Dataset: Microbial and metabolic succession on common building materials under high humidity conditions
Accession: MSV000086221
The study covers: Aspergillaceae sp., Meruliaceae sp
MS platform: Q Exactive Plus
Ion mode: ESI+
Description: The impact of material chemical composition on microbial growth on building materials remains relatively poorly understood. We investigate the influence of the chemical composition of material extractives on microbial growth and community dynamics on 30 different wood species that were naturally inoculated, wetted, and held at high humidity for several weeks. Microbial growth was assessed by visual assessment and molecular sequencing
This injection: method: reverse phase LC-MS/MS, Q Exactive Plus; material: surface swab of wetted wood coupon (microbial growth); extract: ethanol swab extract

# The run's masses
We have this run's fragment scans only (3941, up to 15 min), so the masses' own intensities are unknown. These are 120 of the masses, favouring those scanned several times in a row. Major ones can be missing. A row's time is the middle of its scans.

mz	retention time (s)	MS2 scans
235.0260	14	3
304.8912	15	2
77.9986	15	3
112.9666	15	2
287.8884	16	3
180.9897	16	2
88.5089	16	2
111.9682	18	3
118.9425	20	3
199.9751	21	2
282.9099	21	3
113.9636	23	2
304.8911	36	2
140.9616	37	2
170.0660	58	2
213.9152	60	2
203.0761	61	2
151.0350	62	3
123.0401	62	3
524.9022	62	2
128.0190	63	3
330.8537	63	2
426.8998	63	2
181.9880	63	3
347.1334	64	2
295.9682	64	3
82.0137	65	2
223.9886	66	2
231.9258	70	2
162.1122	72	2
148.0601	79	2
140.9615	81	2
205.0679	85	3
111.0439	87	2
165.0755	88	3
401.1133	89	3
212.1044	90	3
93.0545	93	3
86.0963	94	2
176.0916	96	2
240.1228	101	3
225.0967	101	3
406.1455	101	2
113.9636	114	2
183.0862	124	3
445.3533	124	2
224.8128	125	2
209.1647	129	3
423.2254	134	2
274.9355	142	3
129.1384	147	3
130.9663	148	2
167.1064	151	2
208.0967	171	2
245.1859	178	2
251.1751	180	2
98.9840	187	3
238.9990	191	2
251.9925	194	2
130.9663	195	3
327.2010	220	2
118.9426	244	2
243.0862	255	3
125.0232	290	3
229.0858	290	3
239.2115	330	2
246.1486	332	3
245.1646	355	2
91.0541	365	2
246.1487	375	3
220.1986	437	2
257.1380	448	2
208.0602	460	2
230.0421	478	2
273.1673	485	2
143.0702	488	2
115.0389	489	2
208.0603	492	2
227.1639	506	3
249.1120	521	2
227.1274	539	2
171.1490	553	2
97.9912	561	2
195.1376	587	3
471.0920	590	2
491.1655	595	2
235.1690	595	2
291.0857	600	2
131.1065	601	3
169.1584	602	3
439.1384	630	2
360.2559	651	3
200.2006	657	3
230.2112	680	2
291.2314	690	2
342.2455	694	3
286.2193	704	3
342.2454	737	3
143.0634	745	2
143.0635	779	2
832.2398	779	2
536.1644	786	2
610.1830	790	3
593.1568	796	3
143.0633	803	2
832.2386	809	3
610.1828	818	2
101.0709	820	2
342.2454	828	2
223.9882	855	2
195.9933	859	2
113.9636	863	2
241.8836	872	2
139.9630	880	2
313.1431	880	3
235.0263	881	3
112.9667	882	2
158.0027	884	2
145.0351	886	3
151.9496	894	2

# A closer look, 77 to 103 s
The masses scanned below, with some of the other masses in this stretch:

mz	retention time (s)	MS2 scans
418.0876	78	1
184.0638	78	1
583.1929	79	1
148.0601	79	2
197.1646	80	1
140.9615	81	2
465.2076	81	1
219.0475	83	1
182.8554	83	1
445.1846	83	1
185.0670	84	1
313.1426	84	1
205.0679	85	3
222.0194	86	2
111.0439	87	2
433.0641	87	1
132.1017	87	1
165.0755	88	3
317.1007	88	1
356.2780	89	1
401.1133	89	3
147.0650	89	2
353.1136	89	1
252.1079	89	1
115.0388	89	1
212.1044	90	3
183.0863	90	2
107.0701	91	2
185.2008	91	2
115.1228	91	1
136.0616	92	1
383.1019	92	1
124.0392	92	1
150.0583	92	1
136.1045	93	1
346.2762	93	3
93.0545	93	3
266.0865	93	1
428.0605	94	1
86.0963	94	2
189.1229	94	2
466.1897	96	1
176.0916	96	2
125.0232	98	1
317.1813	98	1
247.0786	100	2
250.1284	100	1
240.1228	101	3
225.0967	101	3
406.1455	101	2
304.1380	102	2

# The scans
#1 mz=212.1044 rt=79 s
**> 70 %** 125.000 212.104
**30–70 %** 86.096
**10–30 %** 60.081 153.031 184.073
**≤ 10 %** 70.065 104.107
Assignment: Likely 2-[ethoxy(hydroxy)phosphoryl]oxyethyl-trimethylazanium, CCOP(=O)(O)OCC[N+](C)(C)C (C7H19NO4P, [M]+). (p = 0.79).
Ranked candidates for C7H19NO4P [M]+:
- 0.79 2-[ethoxy(hydroxy)phosphoryl]oxyethyl-trimethylazanium, CCOP(=O)(O)OCC[N+](C)(C)C
- 0.21 not listed
Peak formulas, by exact mass:
- m/z 212.104 C7H19NO4P+ precursor
- m/z 184.073 C5H15NO4P+ phosphocholine head group
- m/z 153.031 C4H10O4P+
- m/z 125.000 C2H6O4P+
- m/z 104.107 C5H14NO+ choline
- m/z 86.096 C5H12N+
- m/z 70.065 C4H8N+
- m/z 60.081 C3H10N+ protonated trimethylamine

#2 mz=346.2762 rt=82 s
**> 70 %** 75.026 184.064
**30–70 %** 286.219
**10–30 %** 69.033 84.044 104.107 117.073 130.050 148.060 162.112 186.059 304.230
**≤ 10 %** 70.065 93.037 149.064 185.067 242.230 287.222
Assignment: Losses from the precursor: C3H6 to 304.230. Fragments with one fitting formula: 130.050 C5H8NO3+, 104.107 C5H14NO+, 84.044 C4H6NO+, 69.033 C4H5O+.

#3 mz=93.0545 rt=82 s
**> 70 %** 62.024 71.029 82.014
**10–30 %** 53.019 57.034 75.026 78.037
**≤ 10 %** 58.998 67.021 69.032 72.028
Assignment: Composition C3H9O3+; not identified further. Some main peaks are unassigned, so the spectrum may be mixed.

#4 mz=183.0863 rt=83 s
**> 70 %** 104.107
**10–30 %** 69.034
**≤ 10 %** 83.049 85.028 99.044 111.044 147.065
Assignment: Likely Mannitol, OCC(O)C(O)C(O)C(O)CO or a close isomer (C6H14O6, [M+H]+). Some main peaks are unassigned, so the spectrum may be mixed.

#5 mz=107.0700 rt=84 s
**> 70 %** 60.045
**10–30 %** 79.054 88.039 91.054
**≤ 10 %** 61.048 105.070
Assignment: Ion C4H11O3+, likely [M+H]+ of C4H10O3; structure open. Some main peaks are unassigned, so the spectrum may be mixed.

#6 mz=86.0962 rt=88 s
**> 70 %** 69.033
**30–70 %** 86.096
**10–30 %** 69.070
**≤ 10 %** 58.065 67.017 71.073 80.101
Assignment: Composition C5H12N+; not identified further.

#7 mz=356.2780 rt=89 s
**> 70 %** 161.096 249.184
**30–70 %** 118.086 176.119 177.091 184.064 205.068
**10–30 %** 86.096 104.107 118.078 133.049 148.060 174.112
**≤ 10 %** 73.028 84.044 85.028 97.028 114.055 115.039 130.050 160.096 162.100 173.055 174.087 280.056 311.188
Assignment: Ion formula probably C20H38NO4+. A better scan would help confirm this. (p = 0.69).
Peak formulas, by exact mass:
- m/z 177.091 C11H13O2+
- m/z 176.119 C12H16O+•
- m/z 174.112 C8H16NO3+
- m/z 161.096 C11H13O+
- m/z 160.096 C7H14NO3+
- m/z 133.049 C5H9O4+
- m/z 118.078 C9H10+•
- m/z 115.039 C5H7O3+
- m/z 97.028 C5H5O2+
- m/z 85.028 C4H5O2+
- m/z 73.028 C3H5O2+

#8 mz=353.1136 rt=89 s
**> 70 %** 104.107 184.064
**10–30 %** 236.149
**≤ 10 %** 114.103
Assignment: Fragments with one fitting formula: 114.103 C5H12N3+, 104.107 C5H14NO+.

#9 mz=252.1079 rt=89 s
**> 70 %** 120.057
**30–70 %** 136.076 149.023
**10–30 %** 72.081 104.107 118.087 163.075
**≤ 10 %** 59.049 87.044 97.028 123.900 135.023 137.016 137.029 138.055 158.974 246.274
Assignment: Ion formula probably C9H18NO7+. Another ion of the same compound would help confirm this. (p = 0.51).
Peak formulas, by exact mass:
- m/z 149.023 C8H5O3+
- m/z 138.055 C7H8NO2+
- m/z 136.076 C8H10NO+
- m/z 120.057 C8H8O+•
- m/z 118.087 C5H12NO2+
- m/z 104.107 C5H14NO+
- m/z 97.028 C5H5O2+
- m/z 87.044 C4H7O2+
- m/z 72.081 C4H10N+
- m/z 59.049 C3H7O+

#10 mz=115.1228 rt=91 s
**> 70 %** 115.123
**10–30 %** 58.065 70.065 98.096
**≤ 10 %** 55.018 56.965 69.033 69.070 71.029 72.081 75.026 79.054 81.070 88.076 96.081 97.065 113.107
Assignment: Composition C6H15N2+; not identified further. (p = 1.00).
Peak formulas, by exact mass:
- m/z 115.123 C6H15N2+ precursor
- m/z 98.096 C6H12N+
- m/z 72.081 C4H10N+
- m/z 70.065 C4H8N+
- m/z 69.070 C5H9+
- m/z 58.065 C3H8N+

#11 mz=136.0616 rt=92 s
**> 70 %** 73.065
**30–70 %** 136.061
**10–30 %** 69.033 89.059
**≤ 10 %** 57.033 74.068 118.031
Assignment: Ion formula probably C5H6N5+. This spectrum alone may not be enough to confirm it.

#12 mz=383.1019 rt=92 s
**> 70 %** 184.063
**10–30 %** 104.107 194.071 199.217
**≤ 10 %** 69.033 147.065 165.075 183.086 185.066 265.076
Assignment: Candidate ion formulas, none certain: C15H19N4O6S+ 0.41. Fragments with one fitting formula: 104.107 C5H14NO+, 69.033 C4H5O+.

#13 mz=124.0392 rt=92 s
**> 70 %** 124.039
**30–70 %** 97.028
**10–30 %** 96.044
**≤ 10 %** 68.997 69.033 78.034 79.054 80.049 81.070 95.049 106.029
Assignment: Composition C6H6NO2+; not identified further. (p = 1.00).
Peak formulas, by exact mass:
- m/z 124.039 C6H6NO2+ precursor
- m/z 106.029 C6H4NO+
- m/z 97.028 C5H5O2+
- m/z 96.044 C5H6NO+
- m/z 80.049 C5H6N+
- m/z 78.034 C5H4N+
- m/z 69.033 C4H5O+
- m/z 68.997 C3HO2+

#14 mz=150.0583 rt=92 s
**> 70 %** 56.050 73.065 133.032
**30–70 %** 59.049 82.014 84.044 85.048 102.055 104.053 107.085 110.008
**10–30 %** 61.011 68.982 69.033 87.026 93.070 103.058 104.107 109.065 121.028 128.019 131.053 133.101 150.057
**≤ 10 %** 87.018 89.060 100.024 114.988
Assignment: Ion C5H12NO2S+, likely [M+H]+ of C5H11NO2S; structure open. (p = 0.99).
Ranked candidates for C5H11NO2S [M+H]+:
- 0.26 Methionine, CSCCC(N)C(=O)O
- 0.74 not listed
Peak formulas, by exact mass:
- m/z 150.057 C5H12NO2S+ precursor
- m/z 133.032 C5H9O2S+
- m/z 104.053 C4H10NS+
- m/z 102.055 C4H8NO2+
- m/z 89.060 C4H9O2+
- m/z 87.026 C4H7S+
- m/z 84.044 C4H6NO+
- m/z 73.065 C4H9O+
- m/z 69.033 C4H5O+
- m/z 61.011 C2H5S+
- m/z 59.049 C3H7O+
- m/z 56.050 C3H6N+

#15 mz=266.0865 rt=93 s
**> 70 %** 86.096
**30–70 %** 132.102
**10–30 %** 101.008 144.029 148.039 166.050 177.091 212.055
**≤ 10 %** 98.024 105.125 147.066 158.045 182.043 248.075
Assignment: Composition C9H16NO8+; not identified further. (p = 0.92).
Peak formulas, by exact mass:
- m/z 212.055 C9H10NO5+
- m/z 166.050 C8H8NO3+
- m/z 158.045 C6H8NO4+
- m/z 148.039 C8H6NO2+
- m/z 144.029 C5H6NO4+
- m/z 132.102 C6H14NO2+
- m/z 98.024 C4H4NO2+
- m/z 86.096 C5H12N+

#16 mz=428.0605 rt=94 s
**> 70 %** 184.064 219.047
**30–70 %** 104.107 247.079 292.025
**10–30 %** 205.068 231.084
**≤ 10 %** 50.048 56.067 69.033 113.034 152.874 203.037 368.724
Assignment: Candidate ion formulas, none certain: C12H18N3O12S+ 0.11. Fragments with one fitting formula: 113.034 C4H5N2O2+, 104.107 C5H14NO+, 69.033 C4H5O+.

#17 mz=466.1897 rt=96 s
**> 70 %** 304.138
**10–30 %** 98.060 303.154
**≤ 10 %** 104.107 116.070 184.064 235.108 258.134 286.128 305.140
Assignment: Ion formula probably C19H32NO12+. (p = 0.61).
Ranked candidates for C19H31NO12 [M+H]+:
- 0.30 COC1=C(NC(CCC(=O)O)COC2OC(CO)C(O)C(O)C2O)CC(O)(CO)CC1=O
- 0.70 not listed
Peak formulas, by exact mass:
- m/z 304.138 C13H22NO7+
- m/z 286.128 C13H20NO6+
- m/z 258.134 C12H20NO5+
- m/z 116.070 C5H10NO2+
- m/z 104.107 C5H14NO+
- m/z 98.060 C5H8NO+

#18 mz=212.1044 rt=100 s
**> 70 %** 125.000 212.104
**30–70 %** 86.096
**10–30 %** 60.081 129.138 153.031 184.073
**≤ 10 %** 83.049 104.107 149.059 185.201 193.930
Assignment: Likely 2-[ethoxy(hydroxy)phosphoryl]oxyethyl-trimethylazanium, CCOP(=O)(O)OCC[N+](C)(C)C (C7H19NO4P, [M]+). (p = 0.77).
Ranked candidates for C7H19NO4P [M]+:
- 0.77 2-[ethoxy(hydroxy)phosphoryl]oxyethyl-trimethylazanium, CCOP(=O)(O)OCC[N+](C)(C)C
- 0.23 not listed
Peak formulas, by exact mass:
- m/z 212.104 C7H19NO4P+ precursor
- m/z 184.073 C5H15NO4P+ phosphocholine head group
- m/z 153.031 C4H10O4P+
- m/z 125.000 C2H6O4P+
- m/z 104.107 C5H14NO+ choline
- m/z 86.096 C5H12N+
- m/z 83.049 C5H7O+
- m/z 60.081 C3H10N+ protonated trimethylamine

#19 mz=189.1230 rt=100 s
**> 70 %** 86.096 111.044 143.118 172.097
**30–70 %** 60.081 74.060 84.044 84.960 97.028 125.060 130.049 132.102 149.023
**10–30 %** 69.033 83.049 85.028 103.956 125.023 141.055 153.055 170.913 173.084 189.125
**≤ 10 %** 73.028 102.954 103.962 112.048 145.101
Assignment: Ion C8H17N2O3+, likely [M+H]+ of C8H16N2O3; structure open. (p = 0.84).
Peak formulas, by exact mass:
- m/z 172.097 C8H14NO3+
- m/z 143.118 C7H15N2O+
- m/z 132.102 C6H14NO2+
- m/z 130.049 C5H8NO3+
- m/z 125.060 C7H9O2+
- m/z 111.044 C6H7O2+
- m/z 97.028 C5H5O2+
- m/z 86.096 C5H12N+
- m/z 85.028 C4H5O2+
- m/z 84.044 C4H6NO+
- m/z 83.049 C5H7O+
- m/z 74.060 C3H8NO+
- m/z 73.028 C3H5O2+
- m/z 69.033 C4H5O+
- m/z 60.081 C3H10N+

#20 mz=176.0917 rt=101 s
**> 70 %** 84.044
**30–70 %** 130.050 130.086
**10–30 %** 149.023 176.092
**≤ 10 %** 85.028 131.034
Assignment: Composition C7H14NO4+; not identified further. (p = 1.00). Likely class: Carboxylic acids and derivatives.
Peak formulas, by exact mass:
- m/z 176.092 C7H14NO4+ precursor
- m/z 131.034 C5H7O4+
- m/z 130.086 C6H12NO2+
- m/z 130.050 C5H8NO3+
- m/z 85.028 C4H5O2+
- m/z 84.044 C4H6NO+

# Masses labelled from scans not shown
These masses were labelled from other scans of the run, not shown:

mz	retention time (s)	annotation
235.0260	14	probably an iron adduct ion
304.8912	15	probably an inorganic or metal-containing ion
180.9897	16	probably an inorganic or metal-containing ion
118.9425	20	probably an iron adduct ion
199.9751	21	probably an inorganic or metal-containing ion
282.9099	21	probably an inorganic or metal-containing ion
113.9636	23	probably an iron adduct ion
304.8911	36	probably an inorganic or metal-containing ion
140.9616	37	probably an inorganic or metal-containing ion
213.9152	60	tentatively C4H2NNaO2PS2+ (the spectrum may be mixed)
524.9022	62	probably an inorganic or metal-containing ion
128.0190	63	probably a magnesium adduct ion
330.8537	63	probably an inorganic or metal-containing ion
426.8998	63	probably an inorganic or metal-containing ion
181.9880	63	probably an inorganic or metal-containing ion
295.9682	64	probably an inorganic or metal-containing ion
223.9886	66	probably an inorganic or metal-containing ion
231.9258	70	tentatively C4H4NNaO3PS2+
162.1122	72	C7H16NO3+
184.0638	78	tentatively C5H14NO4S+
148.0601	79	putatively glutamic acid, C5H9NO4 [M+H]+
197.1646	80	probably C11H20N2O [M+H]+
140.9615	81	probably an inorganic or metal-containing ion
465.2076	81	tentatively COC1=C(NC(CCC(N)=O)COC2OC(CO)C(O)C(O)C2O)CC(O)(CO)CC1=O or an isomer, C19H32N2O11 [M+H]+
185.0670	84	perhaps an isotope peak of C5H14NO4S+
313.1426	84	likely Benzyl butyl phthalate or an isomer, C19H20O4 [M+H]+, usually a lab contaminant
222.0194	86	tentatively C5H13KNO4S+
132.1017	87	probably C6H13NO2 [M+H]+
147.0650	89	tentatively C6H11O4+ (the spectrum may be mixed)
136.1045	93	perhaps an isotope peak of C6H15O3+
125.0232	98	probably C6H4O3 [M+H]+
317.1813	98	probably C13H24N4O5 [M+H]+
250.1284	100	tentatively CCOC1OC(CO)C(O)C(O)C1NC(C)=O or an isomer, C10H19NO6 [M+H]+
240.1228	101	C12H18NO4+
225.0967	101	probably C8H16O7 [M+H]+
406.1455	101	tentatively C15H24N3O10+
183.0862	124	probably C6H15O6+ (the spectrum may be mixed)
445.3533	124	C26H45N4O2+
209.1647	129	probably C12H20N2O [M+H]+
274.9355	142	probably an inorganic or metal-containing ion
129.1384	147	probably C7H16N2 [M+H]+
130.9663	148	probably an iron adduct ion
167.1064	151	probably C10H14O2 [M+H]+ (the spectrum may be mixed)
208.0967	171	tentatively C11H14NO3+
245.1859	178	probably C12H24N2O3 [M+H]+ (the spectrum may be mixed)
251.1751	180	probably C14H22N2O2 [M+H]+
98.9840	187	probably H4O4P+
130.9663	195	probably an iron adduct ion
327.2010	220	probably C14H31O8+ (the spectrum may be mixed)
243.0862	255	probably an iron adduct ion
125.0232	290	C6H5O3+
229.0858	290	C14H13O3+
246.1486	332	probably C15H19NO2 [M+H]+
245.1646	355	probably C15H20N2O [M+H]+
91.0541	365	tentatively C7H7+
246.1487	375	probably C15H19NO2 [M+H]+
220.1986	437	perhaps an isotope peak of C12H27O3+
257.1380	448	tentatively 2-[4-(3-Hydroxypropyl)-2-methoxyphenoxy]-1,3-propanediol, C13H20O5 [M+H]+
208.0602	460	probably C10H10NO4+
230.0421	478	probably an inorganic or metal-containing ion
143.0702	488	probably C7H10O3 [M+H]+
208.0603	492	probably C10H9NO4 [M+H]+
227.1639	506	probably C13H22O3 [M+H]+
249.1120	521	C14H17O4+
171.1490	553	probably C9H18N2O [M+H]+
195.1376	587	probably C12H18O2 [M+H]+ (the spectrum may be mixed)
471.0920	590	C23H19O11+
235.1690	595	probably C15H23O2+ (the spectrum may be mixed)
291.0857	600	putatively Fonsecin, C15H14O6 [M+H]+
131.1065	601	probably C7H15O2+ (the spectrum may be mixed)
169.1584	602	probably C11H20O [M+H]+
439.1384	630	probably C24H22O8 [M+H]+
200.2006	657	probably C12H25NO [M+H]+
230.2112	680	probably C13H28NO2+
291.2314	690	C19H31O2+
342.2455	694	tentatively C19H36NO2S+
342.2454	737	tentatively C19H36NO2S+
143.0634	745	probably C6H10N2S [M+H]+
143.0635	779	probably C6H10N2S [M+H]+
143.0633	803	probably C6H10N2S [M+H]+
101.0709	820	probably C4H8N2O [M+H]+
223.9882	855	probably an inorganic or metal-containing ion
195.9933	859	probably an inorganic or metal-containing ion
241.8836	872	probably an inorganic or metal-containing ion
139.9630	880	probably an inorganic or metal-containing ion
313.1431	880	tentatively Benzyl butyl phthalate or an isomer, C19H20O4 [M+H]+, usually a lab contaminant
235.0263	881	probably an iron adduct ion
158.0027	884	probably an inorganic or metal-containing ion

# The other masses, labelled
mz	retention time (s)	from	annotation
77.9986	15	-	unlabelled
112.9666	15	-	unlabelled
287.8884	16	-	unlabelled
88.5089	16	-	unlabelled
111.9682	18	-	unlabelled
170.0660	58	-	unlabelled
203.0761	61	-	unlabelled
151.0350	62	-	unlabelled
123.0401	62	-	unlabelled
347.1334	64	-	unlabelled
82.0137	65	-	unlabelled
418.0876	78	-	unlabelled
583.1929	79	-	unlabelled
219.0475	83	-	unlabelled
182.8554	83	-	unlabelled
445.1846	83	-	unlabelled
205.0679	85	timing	probably [M+Na]+ of the molecule that gives 183.0863 (likely Mannitol or an isomer)
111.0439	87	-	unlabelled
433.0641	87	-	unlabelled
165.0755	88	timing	probably [M+H-H2O]+ of the molecule that gives 183.0863 (likely Mannitol or an isomer)
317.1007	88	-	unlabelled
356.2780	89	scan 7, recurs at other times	tentatively C20H38NO4+ (perhaps background, or a peak's tail)
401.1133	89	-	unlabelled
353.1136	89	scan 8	unlabelled
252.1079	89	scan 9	tentatively C9H18NO7+
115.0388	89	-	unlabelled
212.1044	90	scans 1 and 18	likely 2-[ethoxy(hydroxy)phosphoryl]oxyethyl-trimethylazanium, C7H19NO4P [M]+
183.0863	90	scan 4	likely Mannitol or an isomer, C6H14O6 [M+H]+ (the spectrum may be mixed)
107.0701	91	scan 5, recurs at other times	probably C4H10O3 [M+H]+ (the spectrum may be mixed) (perhaps background, or a peak's tail)
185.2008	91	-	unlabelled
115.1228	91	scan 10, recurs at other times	C6H15N2+ (perhaps background, or a peak's tail)
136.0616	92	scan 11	tentatively C5H6N5+
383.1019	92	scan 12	unlabelled
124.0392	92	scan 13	C6H6NO2+
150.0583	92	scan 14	probably C5H11NO2S [M+H]+
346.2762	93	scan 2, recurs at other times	unlabelled (perhaps background, or a peak's tail)
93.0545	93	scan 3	probably C3H9O3+ (the spectrum may be mixed)
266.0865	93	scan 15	C9H16NO8+
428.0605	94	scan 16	unlabelled
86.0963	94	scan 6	probably C5H12N+
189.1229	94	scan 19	probably C8H16N2O3 [M+H]+
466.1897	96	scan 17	tentatively C19H32NO12+
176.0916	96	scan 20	C7H14NO4+
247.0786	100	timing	probably [M+Na]+ of the molecule that gives 225.0967 (C8H16O7)
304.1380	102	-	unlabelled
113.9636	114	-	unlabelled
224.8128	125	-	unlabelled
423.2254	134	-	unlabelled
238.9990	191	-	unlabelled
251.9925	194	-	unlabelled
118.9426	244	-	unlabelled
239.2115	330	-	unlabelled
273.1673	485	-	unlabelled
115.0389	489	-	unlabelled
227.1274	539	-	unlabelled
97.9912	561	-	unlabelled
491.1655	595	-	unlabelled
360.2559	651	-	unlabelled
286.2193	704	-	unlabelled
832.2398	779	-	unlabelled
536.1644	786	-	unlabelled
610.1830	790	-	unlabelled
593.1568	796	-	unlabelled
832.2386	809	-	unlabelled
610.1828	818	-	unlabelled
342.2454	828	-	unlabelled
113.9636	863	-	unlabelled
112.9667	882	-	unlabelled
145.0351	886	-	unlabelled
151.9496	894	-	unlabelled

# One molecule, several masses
- At 90 s, 3 masses probably come from one molecule, likely Mannitol or an isomer (C6H14O6): 183.0863 [M+H]+, 205.0679 [M+Na]+ and 165.0755 [M+H-H2O]+.
- At 101 s, 2 masses probably come from one molecule, C8H16O7: 225.0967 [M+H]+ and 247.0786 [M+Na]+.